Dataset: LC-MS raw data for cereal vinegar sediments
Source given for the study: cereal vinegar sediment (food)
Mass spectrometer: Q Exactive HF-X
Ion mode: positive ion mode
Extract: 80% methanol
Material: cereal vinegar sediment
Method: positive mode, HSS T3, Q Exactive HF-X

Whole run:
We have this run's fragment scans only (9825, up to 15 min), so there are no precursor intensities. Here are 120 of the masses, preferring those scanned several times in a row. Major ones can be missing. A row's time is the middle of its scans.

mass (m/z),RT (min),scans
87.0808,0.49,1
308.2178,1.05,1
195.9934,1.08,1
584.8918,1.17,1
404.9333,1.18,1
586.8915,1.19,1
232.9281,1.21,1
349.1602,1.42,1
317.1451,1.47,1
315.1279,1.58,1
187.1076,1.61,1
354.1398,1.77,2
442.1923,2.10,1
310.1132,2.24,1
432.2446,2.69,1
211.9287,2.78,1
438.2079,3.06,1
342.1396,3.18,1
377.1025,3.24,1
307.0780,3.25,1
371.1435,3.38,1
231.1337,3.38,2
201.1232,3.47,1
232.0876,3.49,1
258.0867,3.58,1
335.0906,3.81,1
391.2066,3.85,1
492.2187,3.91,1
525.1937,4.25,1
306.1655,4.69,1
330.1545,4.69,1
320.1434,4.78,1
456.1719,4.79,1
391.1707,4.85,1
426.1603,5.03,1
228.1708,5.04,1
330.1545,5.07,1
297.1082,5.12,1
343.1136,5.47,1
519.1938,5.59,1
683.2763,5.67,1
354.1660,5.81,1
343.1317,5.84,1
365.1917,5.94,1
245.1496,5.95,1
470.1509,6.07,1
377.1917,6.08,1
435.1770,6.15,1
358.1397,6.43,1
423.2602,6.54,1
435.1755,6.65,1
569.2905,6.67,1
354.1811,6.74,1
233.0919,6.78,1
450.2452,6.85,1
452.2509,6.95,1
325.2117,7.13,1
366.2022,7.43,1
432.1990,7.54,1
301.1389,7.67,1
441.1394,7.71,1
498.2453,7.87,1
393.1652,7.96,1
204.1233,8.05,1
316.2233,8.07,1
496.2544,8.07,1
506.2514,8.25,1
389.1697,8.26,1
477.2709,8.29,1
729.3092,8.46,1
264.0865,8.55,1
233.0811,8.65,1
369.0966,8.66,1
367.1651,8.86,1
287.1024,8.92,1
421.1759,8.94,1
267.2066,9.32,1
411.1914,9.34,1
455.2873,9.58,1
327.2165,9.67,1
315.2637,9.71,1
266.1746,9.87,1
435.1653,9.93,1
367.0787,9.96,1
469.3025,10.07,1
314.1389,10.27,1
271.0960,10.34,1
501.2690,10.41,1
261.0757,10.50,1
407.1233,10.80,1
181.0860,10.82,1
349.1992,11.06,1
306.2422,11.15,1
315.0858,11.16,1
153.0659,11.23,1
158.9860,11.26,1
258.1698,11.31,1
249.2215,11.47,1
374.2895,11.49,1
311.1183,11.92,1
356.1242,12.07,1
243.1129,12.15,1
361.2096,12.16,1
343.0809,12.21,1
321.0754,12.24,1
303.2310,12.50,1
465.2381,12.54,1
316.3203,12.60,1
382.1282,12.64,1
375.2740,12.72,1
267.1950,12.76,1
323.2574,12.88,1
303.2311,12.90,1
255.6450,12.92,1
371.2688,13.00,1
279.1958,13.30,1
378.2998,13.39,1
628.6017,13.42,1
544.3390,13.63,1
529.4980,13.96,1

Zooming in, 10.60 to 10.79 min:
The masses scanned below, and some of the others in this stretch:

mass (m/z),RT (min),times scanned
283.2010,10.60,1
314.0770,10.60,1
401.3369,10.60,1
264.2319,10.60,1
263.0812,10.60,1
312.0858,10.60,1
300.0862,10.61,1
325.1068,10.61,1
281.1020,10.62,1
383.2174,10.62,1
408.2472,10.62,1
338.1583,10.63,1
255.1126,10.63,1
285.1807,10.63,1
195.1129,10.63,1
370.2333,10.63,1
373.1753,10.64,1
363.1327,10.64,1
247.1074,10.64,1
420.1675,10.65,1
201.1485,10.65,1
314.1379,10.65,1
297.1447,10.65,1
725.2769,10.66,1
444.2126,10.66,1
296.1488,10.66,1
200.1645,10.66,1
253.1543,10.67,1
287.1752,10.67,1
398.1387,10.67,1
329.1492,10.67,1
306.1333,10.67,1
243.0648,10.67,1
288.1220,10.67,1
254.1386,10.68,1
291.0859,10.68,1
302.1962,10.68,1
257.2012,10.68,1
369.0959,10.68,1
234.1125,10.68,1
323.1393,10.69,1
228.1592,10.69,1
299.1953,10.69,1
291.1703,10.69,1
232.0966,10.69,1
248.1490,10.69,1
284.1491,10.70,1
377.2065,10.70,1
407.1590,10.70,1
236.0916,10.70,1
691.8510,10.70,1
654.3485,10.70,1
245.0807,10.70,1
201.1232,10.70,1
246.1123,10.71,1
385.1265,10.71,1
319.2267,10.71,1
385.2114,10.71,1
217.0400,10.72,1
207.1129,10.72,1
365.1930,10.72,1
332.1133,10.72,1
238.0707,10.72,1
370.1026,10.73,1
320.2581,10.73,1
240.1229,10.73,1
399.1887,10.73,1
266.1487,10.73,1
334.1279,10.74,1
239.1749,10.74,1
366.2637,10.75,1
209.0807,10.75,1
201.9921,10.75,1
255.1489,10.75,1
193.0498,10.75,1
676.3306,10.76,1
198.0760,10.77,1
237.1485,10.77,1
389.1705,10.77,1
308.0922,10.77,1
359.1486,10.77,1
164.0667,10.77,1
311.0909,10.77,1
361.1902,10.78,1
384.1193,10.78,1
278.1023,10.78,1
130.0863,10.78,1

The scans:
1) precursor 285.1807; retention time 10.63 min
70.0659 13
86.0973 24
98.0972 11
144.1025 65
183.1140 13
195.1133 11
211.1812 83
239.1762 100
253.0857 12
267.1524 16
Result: C14H25N2O4+; most likely C14H24N2O4 as [M+H]+. No structure assigned. Class: Carboxylic acids and derivatives.

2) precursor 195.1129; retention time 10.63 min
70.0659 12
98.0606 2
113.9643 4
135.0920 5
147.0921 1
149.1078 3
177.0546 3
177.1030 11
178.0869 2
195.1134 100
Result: Fragment formulas: 177.1030 C10H13N2O+, 70.0659 C4H8N+. Ion formula C10H15N2O2+; adduct and structure open. May be an in-source fragment.

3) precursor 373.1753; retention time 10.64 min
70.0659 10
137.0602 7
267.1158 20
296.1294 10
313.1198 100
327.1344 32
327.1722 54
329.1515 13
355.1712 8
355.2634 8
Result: Ion formula C20H25N2O5+; adduct and structure open.

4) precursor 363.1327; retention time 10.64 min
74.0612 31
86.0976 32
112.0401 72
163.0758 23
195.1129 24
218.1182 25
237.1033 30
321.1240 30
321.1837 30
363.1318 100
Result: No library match. No formula scored well. Neutral losses: C2H2O to 321.1240. Small ions: 112.0401 C5H6NO2+.

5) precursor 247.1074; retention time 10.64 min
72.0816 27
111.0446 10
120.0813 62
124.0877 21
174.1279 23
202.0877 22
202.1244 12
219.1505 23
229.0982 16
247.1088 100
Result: Ion formula C13H15N2O3+; adduct and structure open.

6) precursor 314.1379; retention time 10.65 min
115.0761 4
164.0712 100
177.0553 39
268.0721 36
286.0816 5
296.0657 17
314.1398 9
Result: C18H20NO4+; most likely C18H19NO4 as [M+H]+. No structure assigned.

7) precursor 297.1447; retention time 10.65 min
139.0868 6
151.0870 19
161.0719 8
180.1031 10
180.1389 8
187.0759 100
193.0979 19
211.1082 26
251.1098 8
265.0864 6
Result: Assigned ions: 211.1082 C10H15N2O3+, 187.0759 C12H11O2+. Best ion formula, uncertain: C14H21N2O5+.

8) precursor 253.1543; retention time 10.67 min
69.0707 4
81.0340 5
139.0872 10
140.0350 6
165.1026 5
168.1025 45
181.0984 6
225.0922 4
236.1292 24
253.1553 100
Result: Ion formula C13H21N2O3+; adduct and structure open.

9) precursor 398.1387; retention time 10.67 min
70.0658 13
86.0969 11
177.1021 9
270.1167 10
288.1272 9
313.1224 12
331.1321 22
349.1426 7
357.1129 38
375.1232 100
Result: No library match. No formula scored well. Small ions: 86.0969 C5H12N+, 70.0658 C4H8N+.

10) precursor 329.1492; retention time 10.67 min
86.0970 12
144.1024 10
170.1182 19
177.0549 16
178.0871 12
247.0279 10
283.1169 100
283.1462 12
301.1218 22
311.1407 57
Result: Assigned product ions: 311.1407 C18H19N2O3+, 170.1182 C9H16NO2+. C18H21N2O4+; most likely C18H20N2O4 as [M+H]+. No structure assigned.

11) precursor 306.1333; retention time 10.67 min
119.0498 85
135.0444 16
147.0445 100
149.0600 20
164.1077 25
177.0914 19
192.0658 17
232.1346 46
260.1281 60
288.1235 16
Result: Fragment formulas: 232.1346 C14H18NO2+, 164.1077 C10H14NO+, 147.0445 C9H7O2+, 119.0498 C8H7O+. Ion formula C16H20NO5+; adduct and structure open.

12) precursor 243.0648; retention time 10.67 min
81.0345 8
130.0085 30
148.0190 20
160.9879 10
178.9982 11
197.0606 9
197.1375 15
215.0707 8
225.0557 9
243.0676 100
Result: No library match. No formula scored well. Neutral losses: H2O to 225.0557, CO to 215.0707, CH2O2 to 197.0606.

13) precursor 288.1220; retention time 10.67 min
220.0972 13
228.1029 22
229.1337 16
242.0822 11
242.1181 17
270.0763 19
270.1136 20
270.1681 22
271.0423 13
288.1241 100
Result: Best ion formula, uncertain: C16H18NO4+. A better scan would help confirm this.

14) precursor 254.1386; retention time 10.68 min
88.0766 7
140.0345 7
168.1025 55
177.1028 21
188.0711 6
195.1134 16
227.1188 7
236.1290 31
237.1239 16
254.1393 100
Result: Peaks explained: 236.1290 C13H18NO3+, 188.0711 C11H10NO2+, 168.1025 C9H14NO2+, 140.0345 C6H6NO3+, 88.0766 C4H10NO+. Ion formula C13H20NO4+; adduct and structure open.

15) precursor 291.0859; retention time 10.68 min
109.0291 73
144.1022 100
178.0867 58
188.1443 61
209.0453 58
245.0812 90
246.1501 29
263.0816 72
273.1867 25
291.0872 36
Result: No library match. No formula scored well. Neutral losses: CH2O2 to 245.0812. Small ions: 144.1022 C7H14NO2+, 109.0291 C6H5O2+.

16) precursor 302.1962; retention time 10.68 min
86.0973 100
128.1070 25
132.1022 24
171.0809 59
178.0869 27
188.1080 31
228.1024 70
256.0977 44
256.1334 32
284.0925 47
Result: C15H28NO5+; most likely C15H27NO5 as [M+H]+. No structure assigned.

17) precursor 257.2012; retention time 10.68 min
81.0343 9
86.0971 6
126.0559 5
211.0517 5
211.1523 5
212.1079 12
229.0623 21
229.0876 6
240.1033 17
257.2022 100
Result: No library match. No formula scored well. Small ions: 86.0971 C5H12N+. Often a marker: 86.0971 (leucine or isoleucine immonium); isomers are possible.

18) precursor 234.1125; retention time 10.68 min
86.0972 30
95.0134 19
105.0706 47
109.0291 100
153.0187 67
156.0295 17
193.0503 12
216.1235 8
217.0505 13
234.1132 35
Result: Assigned ions: 109.0291 C6H5O2+, 105.0706 C8H9+, 95.0134 C5H3O2+, 86.0972 C5H12N+. Ion formula C13H16NO3+; adduct and structure open.

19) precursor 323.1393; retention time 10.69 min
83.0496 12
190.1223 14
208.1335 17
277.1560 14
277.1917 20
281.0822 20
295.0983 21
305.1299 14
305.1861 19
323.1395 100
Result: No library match. No formula scored well. Neutral losses: H2O to 305.1299. Small ions: 83.0496 C5H7O+.

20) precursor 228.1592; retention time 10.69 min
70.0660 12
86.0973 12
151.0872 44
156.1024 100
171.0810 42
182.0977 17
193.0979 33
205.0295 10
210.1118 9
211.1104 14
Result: Assigned ions: 156.1024 C8H14NO2+, 86.0973 C5H12N+, 70.0660 C4H8N+. C12H22NO3+; most likely C12H21NO3 as [M+H]+. No structure assigned.

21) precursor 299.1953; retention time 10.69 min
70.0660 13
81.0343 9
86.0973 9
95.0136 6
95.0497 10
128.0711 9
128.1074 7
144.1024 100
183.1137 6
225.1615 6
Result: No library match. Candidate ion formulas, none certain: C15H27N2O4+ 0.14. Small ions: 144.1024 C7H14NO2+, 95.0497 C6H7O+, 86.0973 C5H12N+, 81.0343 C5H5O+, 70.0660 C4H8N+.

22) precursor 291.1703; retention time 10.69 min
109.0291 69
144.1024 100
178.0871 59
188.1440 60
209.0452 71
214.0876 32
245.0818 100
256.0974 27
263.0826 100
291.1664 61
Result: Likely calcium adduct ion: CaC10H27N4O3+.

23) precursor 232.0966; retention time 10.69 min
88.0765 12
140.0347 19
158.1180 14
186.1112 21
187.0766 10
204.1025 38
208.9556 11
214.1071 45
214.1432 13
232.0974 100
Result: Best ion formula, uncertain: C13H14NO3+.

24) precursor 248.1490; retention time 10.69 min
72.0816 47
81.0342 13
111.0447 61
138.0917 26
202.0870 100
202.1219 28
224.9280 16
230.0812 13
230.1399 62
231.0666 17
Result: Best ion formula, uncertain: C11H22NO5+.

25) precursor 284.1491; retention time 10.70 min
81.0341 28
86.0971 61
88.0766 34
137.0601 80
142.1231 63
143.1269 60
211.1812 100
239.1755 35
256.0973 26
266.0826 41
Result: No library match. No formula scored well. Small ions: 142.1231 C8H16NO+, 88.0766 C4H10NO+, 86.0971 C5H12N+, 81.0341 C5H5O+. Often a marker: 86.0971 (leucine or isoleucine immonium); isomers are possible.

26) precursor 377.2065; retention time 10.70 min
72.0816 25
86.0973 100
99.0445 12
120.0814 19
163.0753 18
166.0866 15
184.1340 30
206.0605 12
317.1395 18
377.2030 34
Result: Best ion formula, uncertain: C20H29N2O5+. Another ion of the same compound would help confirm this.

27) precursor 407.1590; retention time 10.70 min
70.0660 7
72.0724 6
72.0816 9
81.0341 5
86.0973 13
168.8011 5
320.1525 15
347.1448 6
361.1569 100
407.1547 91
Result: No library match. Candidate ion formulas, none certain: C23H23N2O5+ 0.51; C15H27N4O7S+ 0.14. The first would be C23H22N2O5 as [M+H]+. Small ions: 86.0973 C5H12N+, 81.0341 C5H5O+, 72.0816 C4H10N+, 70.0660 C4H8N+.

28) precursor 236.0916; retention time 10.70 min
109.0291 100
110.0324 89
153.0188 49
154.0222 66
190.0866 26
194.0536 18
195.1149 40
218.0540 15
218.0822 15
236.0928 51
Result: Assigned product ions: 190.0866 C11H12NO2+, 153.0188 C7H5O4+, 109.0291 C6H5O2+. Best ion formula, uncertain: C12H14NO4+.

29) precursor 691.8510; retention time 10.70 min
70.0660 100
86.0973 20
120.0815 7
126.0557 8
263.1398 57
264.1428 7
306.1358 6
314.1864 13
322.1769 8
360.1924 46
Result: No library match. No formula scored well. Small ions: 126.0557 C6H8NO2+, 120.0815 C8H10N+, 86.0973 C5H12N+, 70.0660 C4H8N+. Often a marker: 86.0973 (leucine or isoleucine immonium), 70.0660 (proline immonium); isomers are possible.

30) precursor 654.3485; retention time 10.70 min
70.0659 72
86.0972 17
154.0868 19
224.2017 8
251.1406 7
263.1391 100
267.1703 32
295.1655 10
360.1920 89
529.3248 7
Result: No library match. No formula scored well. Small ions: 154.0868 C8H12NO2+, 86.0972 C5H12N+, 70.0659 C4H8N+. Often a marker: 86.0972 (leucine or isoleucine immonium), 70.0659 (proline immonium); isomers are possible.

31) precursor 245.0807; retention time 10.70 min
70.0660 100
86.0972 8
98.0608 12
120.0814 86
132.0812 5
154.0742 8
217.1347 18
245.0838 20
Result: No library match. No formula scored well. Small ions: 98.0608 C5H8NO+, 86.0972 C5H12N+, 70.0660 C4H8N+. Often a marker: 70.0660 (proline immonium); isomers are possible.

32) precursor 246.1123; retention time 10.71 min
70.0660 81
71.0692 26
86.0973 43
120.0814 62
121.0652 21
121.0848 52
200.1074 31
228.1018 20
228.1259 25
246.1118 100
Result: Ion formula C14H16NO3+; adduct and structure open.

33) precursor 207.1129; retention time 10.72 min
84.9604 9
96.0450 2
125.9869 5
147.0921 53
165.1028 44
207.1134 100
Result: Fragment formulas: 165.1028 C9H13N2O+, 147.0921 C9H11N2+, 96.0450 C5H6NO+. Ion formula C11H15N2O2+; adduct and structure open.

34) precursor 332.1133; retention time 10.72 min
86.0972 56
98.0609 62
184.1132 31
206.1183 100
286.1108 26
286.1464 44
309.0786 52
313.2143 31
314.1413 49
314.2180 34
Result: Fragments: 98.0609 C5H8NO+, 86.0972 C5H12N+. Best ion formula, uncertain: C17H18NO6+.

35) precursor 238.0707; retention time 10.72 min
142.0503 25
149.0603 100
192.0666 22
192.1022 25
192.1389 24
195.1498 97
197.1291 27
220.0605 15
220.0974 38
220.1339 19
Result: Assigned product ions: 192.0666 C10H10NO3+, 149.0603 C9H9O2+, 142.0503 C6H8NO3+. C11H12NO5+; most likely C11H11NO5 as [M+H]+. No structure assigned.

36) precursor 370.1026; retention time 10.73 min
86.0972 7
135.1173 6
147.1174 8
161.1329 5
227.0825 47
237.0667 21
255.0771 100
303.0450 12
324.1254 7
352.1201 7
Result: Formula C16H17F2N3O3S ([M+H]+), rings plus double bonds: 9. No structure assigned.

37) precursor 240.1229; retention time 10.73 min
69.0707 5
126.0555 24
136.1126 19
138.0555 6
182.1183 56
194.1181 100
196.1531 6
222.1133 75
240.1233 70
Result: Fragments: 222.1133 C12H16NO3+, 194.1181 C11H16NO2+, 182.1183 C10H16NO2+, 138.0555 C7H8NO2+, 136.1126 C9H14N+, 126.0555 C6H8NO2+. Ion formula C12H18NO4+; adduct and structure open.

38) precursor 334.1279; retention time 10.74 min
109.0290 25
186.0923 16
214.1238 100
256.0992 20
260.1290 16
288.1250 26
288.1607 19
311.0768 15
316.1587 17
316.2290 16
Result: Ion formula C17H20NO6+; adduct and structure open.

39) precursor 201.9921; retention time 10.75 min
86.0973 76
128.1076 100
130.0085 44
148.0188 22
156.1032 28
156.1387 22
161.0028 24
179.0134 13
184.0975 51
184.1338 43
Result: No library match. No formula scored well.

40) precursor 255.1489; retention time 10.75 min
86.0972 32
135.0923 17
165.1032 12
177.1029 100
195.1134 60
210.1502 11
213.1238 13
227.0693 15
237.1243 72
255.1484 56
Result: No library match. No formula scored well. Neutral losses: C6H6 to 177.1029. Small ions: 165.1032 C9H13N2O+, 135.0923 C8H11N2+, 86.0972 C5H12N+. Often a marker: 86.0972 (leucine or isoleucine immonium); isomers are possible.

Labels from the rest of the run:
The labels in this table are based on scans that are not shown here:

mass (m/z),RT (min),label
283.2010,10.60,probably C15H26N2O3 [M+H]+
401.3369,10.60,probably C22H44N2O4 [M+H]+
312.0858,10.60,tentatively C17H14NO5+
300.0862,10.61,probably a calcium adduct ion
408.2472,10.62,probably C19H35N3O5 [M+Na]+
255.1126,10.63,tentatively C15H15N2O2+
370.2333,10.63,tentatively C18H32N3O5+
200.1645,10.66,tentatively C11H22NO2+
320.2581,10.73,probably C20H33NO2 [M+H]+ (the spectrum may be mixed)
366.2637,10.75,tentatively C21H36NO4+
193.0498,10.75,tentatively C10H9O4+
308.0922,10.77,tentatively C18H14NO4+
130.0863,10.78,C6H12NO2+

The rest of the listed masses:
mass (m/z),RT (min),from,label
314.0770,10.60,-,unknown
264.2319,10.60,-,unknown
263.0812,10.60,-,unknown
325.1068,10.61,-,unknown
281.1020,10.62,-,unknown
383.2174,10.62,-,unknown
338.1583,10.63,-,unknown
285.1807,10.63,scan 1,probably C14H24N2O4 [M+H]+
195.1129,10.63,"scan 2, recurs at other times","C10H15N2O2+ (perhaps background, or a peak's tail)"
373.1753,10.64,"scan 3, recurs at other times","C20H25N2O5+ (perhaps background, or a peak's tail)"
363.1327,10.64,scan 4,unknown
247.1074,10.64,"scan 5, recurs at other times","C13H15N2O3+ (perhaps background, or a peak's tail)"
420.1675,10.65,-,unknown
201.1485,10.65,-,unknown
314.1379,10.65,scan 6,probably C18H19NO4 [M+H]+
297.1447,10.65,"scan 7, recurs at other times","tentatively C14H21N2O5+ (perhaps background, or a peak's tail)"
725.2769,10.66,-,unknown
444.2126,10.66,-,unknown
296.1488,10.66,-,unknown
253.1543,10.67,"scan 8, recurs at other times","C13H21N2O3+ (perhaps background, or a peak's tail)"
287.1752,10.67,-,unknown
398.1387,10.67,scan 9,unknown
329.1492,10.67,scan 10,probably C18H20N2O4 [M+H]+
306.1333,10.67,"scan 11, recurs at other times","C16H20NO5+ (perhaps background, or a peak's tail)"
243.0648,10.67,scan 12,unknown
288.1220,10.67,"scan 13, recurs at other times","tentatively C16H18NO4+ (perhaps background, or a peak's tail)"
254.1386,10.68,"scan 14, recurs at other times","C13H20NO4+ (perhaps background, or a peak's tail)"
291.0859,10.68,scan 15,unknown
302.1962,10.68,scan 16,probably C15H27NO5 [M+H]+
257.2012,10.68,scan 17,unknown
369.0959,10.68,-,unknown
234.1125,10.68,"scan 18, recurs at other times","C13H16NO3+ (perhaps background, or a peak's tail)"
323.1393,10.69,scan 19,unknown
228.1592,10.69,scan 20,probably C12H21NO3 [M+H]+
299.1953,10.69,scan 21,unknown
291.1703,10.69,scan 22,probably a calcium adduct ion
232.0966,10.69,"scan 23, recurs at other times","tentatively C13H14NO3+ (perhaps background, or a peak's tail)"
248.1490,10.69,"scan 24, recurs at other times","tentatively C11H22NO5+ (perhaps background, or a peak's tail)"
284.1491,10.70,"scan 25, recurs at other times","unknown (perhaps background, or a peak's tail)"
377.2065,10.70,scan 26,tentatively C20H29N2O5+
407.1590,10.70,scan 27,unknown
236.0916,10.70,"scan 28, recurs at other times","tentatively C12H14NO4+ (perhaps background, or a peak's tail)"
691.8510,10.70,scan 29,unknown
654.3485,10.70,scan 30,unknown
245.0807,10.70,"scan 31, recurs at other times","unknown (perhaps background, or a peak's tail)"
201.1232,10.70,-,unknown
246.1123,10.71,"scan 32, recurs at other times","C14H16NO3+ (perhaps background, or a peak's tail)"
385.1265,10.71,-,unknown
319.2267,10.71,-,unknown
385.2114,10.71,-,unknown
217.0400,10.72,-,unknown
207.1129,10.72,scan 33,C11H15N2O2+
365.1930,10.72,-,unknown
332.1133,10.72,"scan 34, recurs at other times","tentatively C17H18NO6+ (perhaps background, or a peak's tail)"
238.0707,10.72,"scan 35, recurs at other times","probably C11H11NO5 [M+H]+ (perhaps background, or a peak's tail)"
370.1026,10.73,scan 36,probably C16H17F2N3O3S [M+H]+
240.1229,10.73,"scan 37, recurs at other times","C12H18NO4+ (perhaps background, or a peak's tail)"
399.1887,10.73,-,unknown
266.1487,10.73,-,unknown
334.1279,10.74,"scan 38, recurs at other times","C17H20NO6+ (perhaps background, or a peak's tail)"
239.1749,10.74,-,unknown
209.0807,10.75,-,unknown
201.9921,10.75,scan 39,unknown
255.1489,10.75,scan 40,unknown
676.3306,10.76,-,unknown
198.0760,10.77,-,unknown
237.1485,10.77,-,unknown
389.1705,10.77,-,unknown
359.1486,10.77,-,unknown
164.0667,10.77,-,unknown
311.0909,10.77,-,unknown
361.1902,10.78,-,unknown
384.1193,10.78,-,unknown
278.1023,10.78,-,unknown